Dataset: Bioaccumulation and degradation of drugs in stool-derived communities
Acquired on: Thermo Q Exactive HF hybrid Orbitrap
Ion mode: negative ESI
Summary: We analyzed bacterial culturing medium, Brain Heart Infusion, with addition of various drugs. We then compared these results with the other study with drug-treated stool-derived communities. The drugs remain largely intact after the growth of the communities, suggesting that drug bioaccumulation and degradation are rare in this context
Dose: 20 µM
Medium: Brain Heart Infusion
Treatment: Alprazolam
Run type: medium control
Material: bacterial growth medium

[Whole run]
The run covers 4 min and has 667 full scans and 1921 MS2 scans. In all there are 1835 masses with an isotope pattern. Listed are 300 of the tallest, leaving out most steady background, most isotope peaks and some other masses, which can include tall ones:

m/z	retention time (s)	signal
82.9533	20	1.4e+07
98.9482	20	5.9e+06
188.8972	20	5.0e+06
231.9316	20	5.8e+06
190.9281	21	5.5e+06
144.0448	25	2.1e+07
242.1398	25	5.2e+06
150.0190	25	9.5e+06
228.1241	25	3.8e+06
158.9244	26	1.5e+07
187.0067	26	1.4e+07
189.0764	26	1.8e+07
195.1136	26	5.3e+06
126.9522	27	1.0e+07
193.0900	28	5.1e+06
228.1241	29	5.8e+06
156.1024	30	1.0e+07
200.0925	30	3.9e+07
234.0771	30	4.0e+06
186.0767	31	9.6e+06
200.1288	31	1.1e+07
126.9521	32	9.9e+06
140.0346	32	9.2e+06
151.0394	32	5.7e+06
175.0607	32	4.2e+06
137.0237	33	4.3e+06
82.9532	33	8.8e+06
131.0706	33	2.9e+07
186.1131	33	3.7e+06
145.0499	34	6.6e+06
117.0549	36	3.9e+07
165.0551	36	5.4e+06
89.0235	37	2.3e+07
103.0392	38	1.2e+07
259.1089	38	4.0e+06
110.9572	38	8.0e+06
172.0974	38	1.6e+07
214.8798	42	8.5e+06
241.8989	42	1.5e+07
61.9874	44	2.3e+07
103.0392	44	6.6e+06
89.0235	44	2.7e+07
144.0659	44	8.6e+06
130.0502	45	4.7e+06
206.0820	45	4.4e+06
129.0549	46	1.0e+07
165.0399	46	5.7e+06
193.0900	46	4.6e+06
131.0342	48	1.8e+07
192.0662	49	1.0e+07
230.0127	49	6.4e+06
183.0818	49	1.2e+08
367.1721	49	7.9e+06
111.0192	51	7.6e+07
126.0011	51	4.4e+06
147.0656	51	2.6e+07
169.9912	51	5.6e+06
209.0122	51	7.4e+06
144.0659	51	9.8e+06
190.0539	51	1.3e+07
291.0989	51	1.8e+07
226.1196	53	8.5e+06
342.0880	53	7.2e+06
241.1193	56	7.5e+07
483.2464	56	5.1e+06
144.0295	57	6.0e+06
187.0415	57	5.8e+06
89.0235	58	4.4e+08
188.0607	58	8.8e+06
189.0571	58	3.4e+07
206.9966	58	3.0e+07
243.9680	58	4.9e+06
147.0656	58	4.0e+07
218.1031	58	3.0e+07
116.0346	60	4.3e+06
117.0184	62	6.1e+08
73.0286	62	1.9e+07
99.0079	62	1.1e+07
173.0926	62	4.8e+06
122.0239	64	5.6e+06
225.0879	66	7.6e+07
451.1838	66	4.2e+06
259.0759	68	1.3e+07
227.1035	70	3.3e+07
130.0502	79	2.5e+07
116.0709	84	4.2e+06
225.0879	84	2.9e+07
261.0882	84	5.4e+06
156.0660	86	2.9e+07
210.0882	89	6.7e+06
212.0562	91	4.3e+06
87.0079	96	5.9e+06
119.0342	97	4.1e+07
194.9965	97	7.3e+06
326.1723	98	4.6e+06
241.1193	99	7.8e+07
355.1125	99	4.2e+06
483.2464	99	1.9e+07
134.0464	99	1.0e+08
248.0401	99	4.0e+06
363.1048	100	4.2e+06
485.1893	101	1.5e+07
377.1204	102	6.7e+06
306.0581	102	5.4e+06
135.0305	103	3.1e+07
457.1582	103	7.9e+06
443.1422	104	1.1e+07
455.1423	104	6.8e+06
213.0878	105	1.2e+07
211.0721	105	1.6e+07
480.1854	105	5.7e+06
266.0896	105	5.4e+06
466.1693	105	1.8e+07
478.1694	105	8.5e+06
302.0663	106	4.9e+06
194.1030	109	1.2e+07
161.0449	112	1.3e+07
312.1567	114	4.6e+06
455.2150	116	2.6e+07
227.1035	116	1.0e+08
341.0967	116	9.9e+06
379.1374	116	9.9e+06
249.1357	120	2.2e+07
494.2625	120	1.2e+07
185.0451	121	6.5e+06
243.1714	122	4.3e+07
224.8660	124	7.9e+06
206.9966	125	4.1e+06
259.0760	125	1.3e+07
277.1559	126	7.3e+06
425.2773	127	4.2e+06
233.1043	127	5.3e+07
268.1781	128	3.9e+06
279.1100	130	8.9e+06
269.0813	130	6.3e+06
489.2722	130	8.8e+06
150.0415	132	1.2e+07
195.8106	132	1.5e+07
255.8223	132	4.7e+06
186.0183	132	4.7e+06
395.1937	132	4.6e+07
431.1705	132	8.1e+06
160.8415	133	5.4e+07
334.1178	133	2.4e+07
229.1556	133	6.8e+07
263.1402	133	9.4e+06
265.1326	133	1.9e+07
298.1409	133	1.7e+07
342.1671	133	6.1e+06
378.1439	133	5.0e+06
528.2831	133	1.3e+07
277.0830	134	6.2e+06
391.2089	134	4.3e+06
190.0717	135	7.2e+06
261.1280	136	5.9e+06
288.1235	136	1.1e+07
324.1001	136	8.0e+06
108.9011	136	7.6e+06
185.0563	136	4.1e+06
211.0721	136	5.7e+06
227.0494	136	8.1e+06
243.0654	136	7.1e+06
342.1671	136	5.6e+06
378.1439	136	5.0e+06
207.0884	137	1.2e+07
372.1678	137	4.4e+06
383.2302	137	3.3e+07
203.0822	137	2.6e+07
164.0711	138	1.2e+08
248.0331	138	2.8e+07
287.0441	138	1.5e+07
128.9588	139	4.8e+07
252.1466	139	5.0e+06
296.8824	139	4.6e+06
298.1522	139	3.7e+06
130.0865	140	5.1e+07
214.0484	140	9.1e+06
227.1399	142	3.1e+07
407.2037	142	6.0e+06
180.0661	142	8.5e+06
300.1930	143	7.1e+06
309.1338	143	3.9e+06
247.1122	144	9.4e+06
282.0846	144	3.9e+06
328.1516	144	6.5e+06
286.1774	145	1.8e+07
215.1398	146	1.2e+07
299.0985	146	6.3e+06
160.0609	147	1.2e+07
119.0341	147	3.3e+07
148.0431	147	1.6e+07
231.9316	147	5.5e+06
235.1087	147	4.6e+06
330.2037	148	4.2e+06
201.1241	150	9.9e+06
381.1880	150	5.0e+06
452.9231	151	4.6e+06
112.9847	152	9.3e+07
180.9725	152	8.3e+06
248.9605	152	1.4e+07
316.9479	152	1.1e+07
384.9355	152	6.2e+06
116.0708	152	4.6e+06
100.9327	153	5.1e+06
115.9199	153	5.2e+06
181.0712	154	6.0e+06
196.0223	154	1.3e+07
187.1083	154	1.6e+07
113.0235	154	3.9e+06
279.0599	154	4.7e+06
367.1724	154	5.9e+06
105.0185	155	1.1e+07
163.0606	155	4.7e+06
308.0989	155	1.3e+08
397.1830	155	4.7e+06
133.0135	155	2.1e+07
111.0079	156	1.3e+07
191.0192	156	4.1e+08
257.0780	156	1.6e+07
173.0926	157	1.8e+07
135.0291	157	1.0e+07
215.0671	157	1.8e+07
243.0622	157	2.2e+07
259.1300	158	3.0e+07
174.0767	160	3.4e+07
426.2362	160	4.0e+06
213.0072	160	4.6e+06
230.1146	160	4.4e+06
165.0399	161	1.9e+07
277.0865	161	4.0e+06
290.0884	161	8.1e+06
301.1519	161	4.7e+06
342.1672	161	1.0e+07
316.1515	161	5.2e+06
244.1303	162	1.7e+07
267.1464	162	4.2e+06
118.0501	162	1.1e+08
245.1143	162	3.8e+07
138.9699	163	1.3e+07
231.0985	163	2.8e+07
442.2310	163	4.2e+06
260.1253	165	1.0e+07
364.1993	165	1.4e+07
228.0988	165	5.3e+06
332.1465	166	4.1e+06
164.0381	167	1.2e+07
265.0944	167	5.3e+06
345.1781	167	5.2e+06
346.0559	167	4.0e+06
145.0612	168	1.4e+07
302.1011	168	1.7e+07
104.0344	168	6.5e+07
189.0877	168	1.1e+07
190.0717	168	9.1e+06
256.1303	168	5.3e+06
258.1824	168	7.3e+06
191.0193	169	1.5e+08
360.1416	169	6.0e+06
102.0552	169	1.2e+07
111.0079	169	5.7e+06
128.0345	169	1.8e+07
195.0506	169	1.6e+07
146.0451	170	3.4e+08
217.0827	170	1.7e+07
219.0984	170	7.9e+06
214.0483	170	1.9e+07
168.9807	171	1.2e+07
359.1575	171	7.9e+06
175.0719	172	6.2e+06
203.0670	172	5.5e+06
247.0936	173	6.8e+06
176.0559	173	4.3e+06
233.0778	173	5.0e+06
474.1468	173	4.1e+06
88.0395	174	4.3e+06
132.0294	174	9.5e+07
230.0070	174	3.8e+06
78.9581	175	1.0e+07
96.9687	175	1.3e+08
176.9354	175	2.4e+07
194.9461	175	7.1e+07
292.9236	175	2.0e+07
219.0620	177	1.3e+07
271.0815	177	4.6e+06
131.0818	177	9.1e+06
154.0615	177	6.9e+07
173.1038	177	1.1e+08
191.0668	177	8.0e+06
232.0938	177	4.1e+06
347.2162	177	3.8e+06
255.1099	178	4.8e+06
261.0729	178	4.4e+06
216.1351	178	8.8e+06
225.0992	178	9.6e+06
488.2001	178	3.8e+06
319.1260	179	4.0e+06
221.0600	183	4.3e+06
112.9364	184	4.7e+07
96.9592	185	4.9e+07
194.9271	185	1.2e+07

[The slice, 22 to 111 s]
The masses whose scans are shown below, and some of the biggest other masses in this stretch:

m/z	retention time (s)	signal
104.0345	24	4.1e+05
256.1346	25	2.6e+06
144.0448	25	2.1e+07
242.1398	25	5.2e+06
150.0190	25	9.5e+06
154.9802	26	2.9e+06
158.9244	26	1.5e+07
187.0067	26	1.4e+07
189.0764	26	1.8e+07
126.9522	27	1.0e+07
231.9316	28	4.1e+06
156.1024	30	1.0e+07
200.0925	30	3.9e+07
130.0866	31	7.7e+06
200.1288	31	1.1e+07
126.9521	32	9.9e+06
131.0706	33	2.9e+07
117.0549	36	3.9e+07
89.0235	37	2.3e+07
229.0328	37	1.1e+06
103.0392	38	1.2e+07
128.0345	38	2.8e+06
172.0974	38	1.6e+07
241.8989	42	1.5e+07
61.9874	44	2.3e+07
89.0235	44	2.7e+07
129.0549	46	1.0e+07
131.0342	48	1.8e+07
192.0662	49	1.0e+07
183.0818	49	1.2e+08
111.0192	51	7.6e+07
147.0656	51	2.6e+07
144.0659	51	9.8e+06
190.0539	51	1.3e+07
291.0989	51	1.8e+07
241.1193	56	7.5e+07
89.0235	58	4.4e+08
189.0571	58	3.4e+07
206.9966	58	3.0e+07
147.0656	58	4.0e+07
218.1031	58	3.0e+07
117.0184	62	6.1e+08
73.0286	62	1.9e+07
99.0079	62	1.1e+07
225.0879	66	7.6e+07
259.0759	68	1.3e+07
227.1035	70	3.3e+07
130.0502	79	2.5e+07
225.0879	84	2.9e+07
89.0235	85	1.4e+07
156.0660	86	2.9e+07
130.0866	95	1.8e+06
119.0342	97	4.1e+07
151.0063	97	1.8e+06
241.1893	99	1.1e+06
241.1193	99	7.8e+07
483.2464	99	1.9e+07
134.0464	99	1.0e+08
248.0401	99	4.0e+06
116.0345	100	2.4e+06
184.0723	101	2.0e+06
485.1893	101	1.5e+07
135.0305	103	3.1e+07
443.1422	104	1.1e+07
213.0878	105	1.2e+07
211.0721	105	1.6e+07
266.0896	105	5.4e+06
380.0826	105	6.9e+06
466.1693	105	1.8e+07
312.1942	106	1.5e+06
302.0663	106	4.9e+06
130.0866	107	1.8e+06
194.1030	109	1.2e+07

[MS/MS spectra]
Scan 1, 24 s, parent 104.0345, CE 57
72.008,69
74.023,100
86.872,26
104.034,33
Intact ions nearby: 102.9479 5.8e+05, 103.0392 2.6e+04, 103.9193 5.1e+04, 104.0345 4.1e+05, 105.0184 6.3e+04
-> [M-H]- of C3H7NO3; a weak lead is SERINE, NC(CO)C(=O)O or something close to it.
Structure candidates for C3H7NO3 [M-H]-, most likely first:
0.37 SERINE, NC(CO)C(=O)O
0.08 2,3-dihydroxypropanamide, NC(=O)C(O)CO
0.55 not listed
Peak formulas, by exact mass:
72.008 C2H2NO2- (loss of CH4O)
74.023 C2H4NO2- (loss of CH2O)
104.034 C3H6NO3- (precursor)

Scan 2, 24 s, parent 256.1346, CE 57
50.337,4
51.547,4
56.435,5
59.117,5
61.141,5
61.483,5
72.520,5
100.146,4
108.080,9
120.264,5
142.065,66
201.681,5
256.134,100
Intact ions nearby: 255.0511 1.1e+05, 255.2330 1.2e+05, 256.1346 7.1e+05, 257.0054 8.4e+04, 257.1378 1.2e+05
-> Tentative composition C16H18NO2-.
Peak formulas, by exact mass:
108.080 C7H10N-
142.065 C10H8N-
256.134 C16H18NO2- (precursor)

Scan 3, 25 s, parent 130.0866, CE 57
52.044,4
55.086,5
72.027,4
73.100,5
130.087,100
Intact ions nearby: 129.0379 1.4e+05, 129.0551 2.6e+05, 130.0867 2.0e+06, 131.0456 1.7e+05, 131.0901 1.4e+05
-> Tentative composition C6H12NO2-.

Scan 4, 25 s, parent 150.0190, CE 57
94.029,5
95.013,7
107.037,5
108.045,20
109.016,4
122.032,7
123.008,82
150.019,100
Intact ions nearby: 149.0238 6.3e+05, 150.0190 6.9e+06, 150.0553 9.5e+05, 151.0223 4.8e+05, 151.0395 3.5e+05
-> Tentative composition C7H4NO3-.
Structure candidates for C7H5NO3 [M-H]-, most likely first:
0.07 N-(3,6-dioxocyclohexa-1,4-dien-1-yl)formamide, O=CNC1=CC(=O)C=CC1=O
0.06 1,3-benzoxazole-4,7-diol, Oc1ccc(O)c2ocnc12
0.05 O=CNC1=CC(=O)C(=O)C=C1 (in silico)
0.03 1,3-benzoxazole-6,7-diol, Oc1ccc2ncoc2c1O
0.79 not listed
Peak formulas, by exact mass:
94.029 C5H4NO- (loss of C2O2)
95.013 C5H3O2- (loss of C2HNO)
150.019 C7H4NO3- (precursor)

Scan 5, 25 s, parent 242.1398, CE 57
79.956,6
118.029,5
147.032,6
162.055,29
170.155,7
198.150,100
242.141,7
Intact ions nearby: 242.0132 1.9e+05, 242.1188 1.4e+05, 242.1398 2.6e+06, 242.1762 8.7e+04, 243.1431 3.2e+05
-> Tentative composition C12H20NO4-.
Peak formulas, by exact mass:
118.029 C7H4NO-
162.055 C9H8NO2-
170.155 C10H20NO- (loss of C2O3)
198.150 C11H20NO2- (loss of CO2)

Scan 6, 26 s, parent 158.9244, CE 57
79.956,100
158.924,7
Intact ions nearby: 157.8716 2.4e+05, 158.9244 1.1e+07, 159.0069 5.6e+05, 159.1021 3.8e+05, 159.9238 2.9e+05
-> [M-H]- of CH4O3S3, probably (sulfodisulfanyl)methane, CSSS(=O)(=O)O.
Structure candidates for CH4O3S3 [M-H]-, most likely first:
0.74 (sulfodisulfanyl)methane, CSSS(=O)(=O)O
0.26 not listed

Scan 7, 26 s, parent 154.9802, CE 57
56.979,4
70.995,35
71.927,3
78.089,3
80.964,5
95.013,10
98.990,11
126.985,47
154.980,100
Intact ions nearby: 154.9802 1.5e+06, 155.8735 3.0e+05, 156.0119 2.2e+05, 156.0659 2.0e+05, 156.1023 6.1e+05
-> Ion C6H3O3S-, likely [M-H]- of C6H4O3S; structure open.
Structure candidates for C6H4O3S [M-H]-, most likely first:
0.19 2-hydroxy-6-sulfanylcyclohexa-2,5-diene-1,4-dione, O=C1C=C(O)C(=O)C(S)=C1
0.19 2-hydroxy-3-sulfanylcyclohexa-2,5-diene-1,4-dione, O=C1C=CC(=O)C(S)=C1O
0.04 thieno[3,2-b]furan-2,5-diol, Oc1cc2sc(O)cc2o1
0.58 not listed
Peak formulas, by exact mass:
56.979 C2HS- (loss of C4H2O3)
70.995 C3H3S- (loss of C3O3)
95.013 C5H3O2- (loss of COS)
98.990 C4H3OS- (loss of C2O2)
126.985 C5H3O2S- (loss of CO)
154.980 C6H3O3S- (precursor)

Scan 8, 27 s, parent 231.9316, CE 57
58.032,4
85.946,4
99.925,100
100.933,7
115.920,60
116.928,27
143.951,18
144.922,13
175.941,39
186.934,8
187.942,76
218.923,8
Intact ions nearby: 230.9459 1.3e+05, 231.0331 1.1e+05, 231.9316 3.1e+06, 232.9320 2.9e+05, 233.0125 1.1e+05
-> Likely inorganic or metal-containing ion.

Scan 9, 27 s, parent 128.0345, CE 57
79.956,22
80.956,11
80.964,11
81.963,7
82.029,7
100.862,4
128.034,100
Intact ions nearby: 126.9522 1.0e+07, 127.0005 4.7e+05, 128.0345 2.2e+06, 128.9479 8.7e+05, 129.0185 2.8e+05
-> Tentative composition C5H6NO3-.

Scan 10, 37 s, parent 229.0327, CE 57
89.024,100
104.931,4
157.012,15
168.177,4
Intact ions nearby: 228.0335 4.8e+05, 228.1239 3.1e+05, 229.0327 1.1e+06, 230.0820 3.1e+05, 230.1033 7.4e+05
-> Ion formula C7H10NaO7-; adduct and structure open. This ion alone may not settle the call.
Peak formulas, by exact mass:
89.024 C3H5O3-
157.012 C4H6NaO5- (loss of C3H4O2)

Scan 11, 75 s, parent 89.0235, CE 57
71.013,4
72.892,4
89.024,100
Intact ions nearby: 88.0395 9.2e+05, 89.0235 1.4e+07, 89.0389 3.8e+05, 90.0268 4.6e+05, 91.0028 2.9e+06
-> Ion formula C3H5O3-; adduct and structure open. May be an in-source fragment.
Peak formulas, by exact mass:
71.013 C3H3O2- (loss of H2O)
89.024 C3H5O3- (precursor)

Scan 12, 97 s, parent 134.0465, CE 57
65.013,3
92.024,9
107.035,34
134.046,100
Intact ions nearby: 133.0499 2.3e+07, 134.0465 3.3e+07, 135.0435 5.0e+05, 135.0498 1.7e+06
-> C5H5N5, seen as [M-H]-; assigned to Adenine, Nc1nc[nH]c2ncnc1-2.
Structure candidates for C5H5N5 [M-H]-, most likely first:
0.94 Adenine, Nc1nc[nH]c2ncnc1-2
0.06 not listed
Peak formulas, by exact mass:
65.013 C3HN2- (loss of C2H3N3)
92.024 C4H2N3- (loss of CH2N2)
107.035 C4H3N4- (loss of HCN)
134.046 C5H4N5- (precursor)

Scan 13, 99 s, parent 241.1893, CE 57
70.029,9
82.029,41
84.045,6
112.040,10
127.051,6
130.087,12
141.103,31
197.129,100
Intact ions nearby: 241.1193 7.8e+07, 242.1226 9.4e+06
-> Formula: undetermined. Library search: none. The spectrum may be mixed.

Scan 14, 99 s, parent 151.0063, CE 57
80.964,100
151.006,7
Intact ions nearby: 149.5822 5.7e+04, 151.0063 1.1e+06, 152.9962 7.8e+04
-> Ion C4H7O4S-, likely [M-H]- of C4H8O4S; structure open.
Structure candidates for C4H8O4S [M-H]-, most likely first:
0.10 C=C(CO)CS(=O)(=O)O (in silico)
0.07 3-oxobutane-1-sulfonic acid, CC(=O)CCS(=O)(=O)O
0.83 not listed
Peak formulas, by exact mass:
80.964 HO3S- (loss of C4H6O)
151.006 C4H7O4S- (precursor)

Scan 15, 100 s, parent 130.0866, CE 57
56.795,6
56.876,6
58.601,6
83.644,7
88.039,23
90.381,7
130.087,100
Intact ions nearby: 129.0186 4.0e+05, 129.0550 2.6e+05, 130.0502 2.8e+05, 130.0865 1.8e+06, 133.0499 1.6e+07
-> Ion formula C6H12NO2-; adduct and structure open. This scan alone may not settle the call.

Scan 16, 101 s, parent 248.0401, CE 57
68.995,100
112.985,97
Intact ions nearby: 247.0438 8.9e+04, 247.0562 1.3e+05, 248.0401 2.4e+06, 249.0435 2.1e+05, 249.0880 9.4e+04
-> Elutes with scan 12, and together they fit one molecule, C5H5N5, as [M-H]- there and [M+CF3COO]- here. [M+CF3COO]- of C5H5N5, probably Adenine, Nc1nc[nH]c2ncnc1-2. This ion alone may not settle the call.
Peak formulas, by exact mass:
68.995 CF3-
112.985 C2F3O2-

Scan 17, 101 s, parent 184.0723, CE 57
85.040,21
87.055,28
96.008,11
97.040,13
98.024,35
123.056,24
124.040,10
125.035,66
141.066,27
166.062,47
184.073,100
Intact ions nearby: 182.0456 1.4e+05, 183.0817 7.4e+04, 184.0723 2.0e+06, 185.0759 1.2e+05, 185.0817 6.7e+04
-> [M-H]- of C7H11N3O3; a weak lead is 2-(5-methyl-3,6-dioxopiperazin-2-yl)acetamide, CC1NC(=O)C(CC(N)=O)NC1=O or something close to it. Class: Carboxylic acids and derivatives.
Peak formulas, by exact mass:
85.040 C3H5N2O- (loss of C4H5NO2)
87.055 C3H7N2O- (loss of C4H3NO2)
96.008 C4H2NO2- (loss of C3H8N2O)
97.040 C4H5N2O- (loss of C3H5NO2)
98.024 C4H4NO2- (loss of C3H6N2O)
123.056 C6H7N2O- (loss of CH3NO2)
124.040 C6H6NO2- (loss of CH4N2O)
125.035 C5H5N2O2- (loss of C2H5NO)
141.066 C6H9N2O2- (loss of HNCO)
166.062 C7H8N3O2- (loss of H2O)
184.073 C7H10N3O3- (precursor)

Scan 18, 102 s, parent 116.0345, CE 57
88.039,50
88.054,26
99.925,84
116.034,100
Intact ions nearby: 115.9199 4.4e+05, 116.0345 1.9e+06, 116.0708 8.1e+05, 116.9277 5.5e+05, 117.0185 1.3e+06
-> Ion formula C4H6NO3-; adduct and structure open. This scan alone may not settle the call.

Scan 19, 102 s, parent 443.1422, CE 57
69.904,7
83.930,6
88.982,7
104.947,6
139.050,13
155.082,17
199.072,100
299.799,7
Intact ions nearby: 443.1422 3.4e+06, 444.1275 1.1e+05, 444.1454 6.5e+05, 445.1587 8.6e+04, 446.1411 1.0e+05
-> Formula candidates: C17H23N4O10- 0.21. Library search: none.

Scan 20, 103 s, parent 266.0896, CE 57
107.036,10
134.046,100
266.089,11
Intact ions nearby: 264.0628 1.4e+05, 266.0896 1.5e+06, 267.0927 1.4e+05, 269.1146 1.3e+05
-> [M-H]- of C10H13N5O4, probably Adenosine, Nc1ncnc2c1ncn2C1OC(CO)C(O)C1O.
Structure candidates for C10H13N5O4 [M-H]-, most likely first:
0.78 Adenosine, Nc1ncnc2c1ncn2C1OC(CO)C(O)C1O
0.22 not listed
Peak formulas, by exact mass:
134.046 C5H4N5- deprotonated adenine
266.089 C10H12N5O4- (precursor)

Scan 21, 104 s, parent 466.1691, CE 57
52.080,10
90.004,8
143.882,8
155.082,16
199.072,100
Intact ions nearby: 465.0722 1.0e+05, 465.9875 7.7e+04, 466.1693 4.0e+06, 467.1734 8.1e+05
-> Formula: undetermined. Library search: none.

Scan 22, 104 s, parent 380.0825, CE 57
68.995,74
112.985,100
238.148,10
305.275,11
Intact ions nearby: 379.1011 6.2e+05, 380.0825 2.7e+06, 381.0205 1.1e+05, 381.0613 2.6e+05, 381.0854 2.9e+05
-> Elutes with scan 20, and together they fit one molecule, C10H13N5O4, as [M-H]- there and [M+CF3COO]- here. [M+CF3COO]- of C10H13N5O4, probably Adenosine, Nc1ncnc2c1ncn2C1OC(CO)C(O)C1O. This ion alone may not settle the call.
Peak formulas, by exact mass:
68.995 CF3-
112.985 C2F3O2-

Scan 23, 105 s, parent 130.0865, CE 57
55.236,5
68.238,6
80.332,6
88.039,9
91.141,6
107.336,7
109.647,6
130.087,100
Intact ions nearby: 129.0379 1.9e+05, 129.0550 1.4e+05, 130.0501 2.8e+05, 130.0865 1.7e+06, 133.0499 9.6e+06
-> Ion formula C6H12NO2-; adduct and structure open. This scan alone may not settle the call.

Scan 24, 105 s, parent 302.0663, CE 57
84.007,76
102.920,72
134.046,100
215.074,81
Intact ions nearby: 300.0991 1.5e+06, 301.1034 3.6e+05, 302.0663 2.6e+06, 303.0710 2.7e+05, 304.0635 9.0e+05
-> Elutes with scan 20, and together they fit one molecule, C10H13N5O4, as [M-H]- there and [M+Cl]- here. [M+Cl]- of C10H13N5O4, probably Adenosine, Nc1ncnc2c1ncn2C1OC(CO)C(O)C1O.
Structure candidates for C10H13N5O4 [M+Cl]-, most likely first:
0.72 Adenosine, Nc1ncnc2c1ncn2C1OC(CO)C(O)C1O
0.28 not listed

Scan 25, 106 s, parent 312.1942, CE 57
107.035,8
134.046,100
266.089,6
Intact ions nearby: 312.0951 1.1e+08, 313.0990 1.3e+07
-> Formula: undetermined. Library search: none. The spectrum may be mixed.

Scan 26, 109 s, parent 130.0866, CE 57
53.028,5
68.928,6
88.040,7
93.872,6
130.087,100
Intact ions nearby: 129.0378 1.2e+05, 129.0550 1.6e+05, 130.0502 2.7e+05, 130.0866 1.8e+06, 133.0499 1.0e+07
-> Tentative composition C6H12NO2-.
Peak formulas, by exact mass:
88.040 C3H6NO2- (loss of C3H6)
130.087 C6H12NO2- (precursor)

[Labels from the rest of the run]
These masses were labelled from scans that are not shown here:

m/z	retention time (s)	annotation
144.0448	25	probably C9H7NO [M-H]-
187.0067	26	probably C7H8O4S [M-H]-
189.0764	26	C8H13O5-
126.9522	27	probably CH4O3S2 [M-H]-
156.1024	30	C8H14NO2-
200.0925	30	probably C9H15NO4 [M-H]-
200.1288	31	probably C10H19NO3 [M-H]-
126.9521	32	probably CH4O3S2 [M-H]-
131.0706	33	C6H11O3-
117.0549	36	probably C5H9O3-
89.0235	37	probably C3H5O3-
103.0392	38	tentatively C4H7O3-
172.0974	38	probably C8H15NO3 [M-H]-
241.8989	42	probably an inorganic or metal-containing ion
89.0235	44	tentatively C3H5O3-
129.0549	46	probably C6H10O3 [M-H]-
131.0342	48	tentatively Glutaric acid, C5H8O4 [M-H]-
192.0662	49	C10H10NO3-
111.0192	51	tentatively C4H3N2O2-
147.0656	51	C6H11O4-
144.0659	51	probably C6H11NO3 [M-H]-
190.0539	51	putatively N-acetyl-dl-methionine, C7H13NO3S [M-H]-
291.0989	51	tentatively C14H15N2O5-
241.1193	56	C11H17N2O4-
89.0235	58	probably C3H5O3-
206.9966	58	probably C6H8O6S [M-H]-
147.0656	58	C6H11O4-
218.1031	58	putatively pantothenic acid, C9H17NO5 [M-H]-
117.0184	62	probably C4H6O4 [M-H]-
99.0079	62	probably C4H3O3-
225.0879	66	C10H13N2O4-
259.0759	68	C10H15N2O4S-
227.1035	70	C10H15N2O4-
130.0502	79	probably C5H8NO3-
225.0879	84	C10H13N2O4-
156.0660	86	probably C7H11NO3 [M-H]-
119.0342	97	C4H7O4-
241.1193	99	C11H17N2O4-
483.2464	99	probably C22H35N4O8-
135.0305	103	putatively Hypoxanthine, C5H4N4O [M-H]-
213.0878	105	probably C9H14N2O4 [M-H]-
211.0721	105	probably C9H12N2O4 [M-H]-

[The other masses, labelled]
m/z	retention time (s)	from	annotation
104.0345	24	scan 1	tentatively SERINE or an isomer, C3H7NO3 [M-H]-
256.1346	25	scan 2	tentatively C16H18NO2-
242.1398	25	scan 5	tentatively C12H20NO4-
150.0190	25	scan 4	tentatively C7H4NO3-
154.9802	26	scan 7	probably C6H4O3S [M-H]-
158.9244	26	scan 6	likely (sulfodisulfanyl)methane, CH4O3S3 [M-H]-
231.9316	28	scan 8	probably an inorganic or metal-containing ion
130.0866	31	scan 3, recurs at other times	tentatively C6H12NO2- (perhaps background, or a peak's tail)
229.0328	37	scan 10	probably C7H10NaO7-
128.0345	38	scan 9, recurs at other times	tentatively C5H6NO3- (perhaps background, or a peak's tail)
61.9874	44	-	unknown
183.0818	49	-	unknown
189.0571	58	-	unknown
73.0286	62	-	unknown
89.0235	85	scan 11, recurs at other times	C3H5O3- (perhaps background, or a peak's tail)
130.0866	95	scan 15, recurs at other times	probably C6H12NO2- (perhaps background, or a peak's tail)
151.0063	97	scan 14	probably C4H8O4S [M-H]-
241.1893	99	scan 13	unknown
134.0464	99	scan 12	Adenine, C5H5N5 [M-H]-
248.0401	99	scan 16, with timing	probably [M+CF3COO]- of the molecule that gives 134.0464 (Adenine)
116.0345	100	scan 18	probably C4H6NO3-
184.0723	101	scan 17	tentatively 2-(5-methyl-3,6-dioxopiperazin-2-yl)acetamide or an isomer, C7H11N3O3 [M-H]-
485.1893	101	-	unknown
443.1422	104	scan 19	unknown
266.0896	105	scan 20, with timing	probably [M-H]- of the molecule that gives 380.0826 (likely Adenosine)
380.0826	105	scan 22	likely Adenosine, C10H13N5O4 [M+CF3COO]-
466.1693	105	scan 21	unknown
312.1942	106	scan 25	unknown
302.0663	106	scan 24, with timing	probably [M+Cl]- of the molecule that gives 380.0826 (likely Adenosine)
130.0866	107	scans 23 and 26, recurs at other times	probably C6H12NO2- (perhaps background, or a peak's tail)
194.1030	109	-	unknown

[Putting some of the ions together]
- At 99 s, 2 masses probably come from one molecule, Adenine (C5H5N5): 134.0464 [M-H]- and 248.0401 [M+CF3COO]-.
- At 105 s, 3 masses probably come from one molecule, likely Adenosine (C10H13N5O4): 380.0826 [M+CF3COO]-, 266.0896 [M-H]- and 302.0663 [M+Cl]-.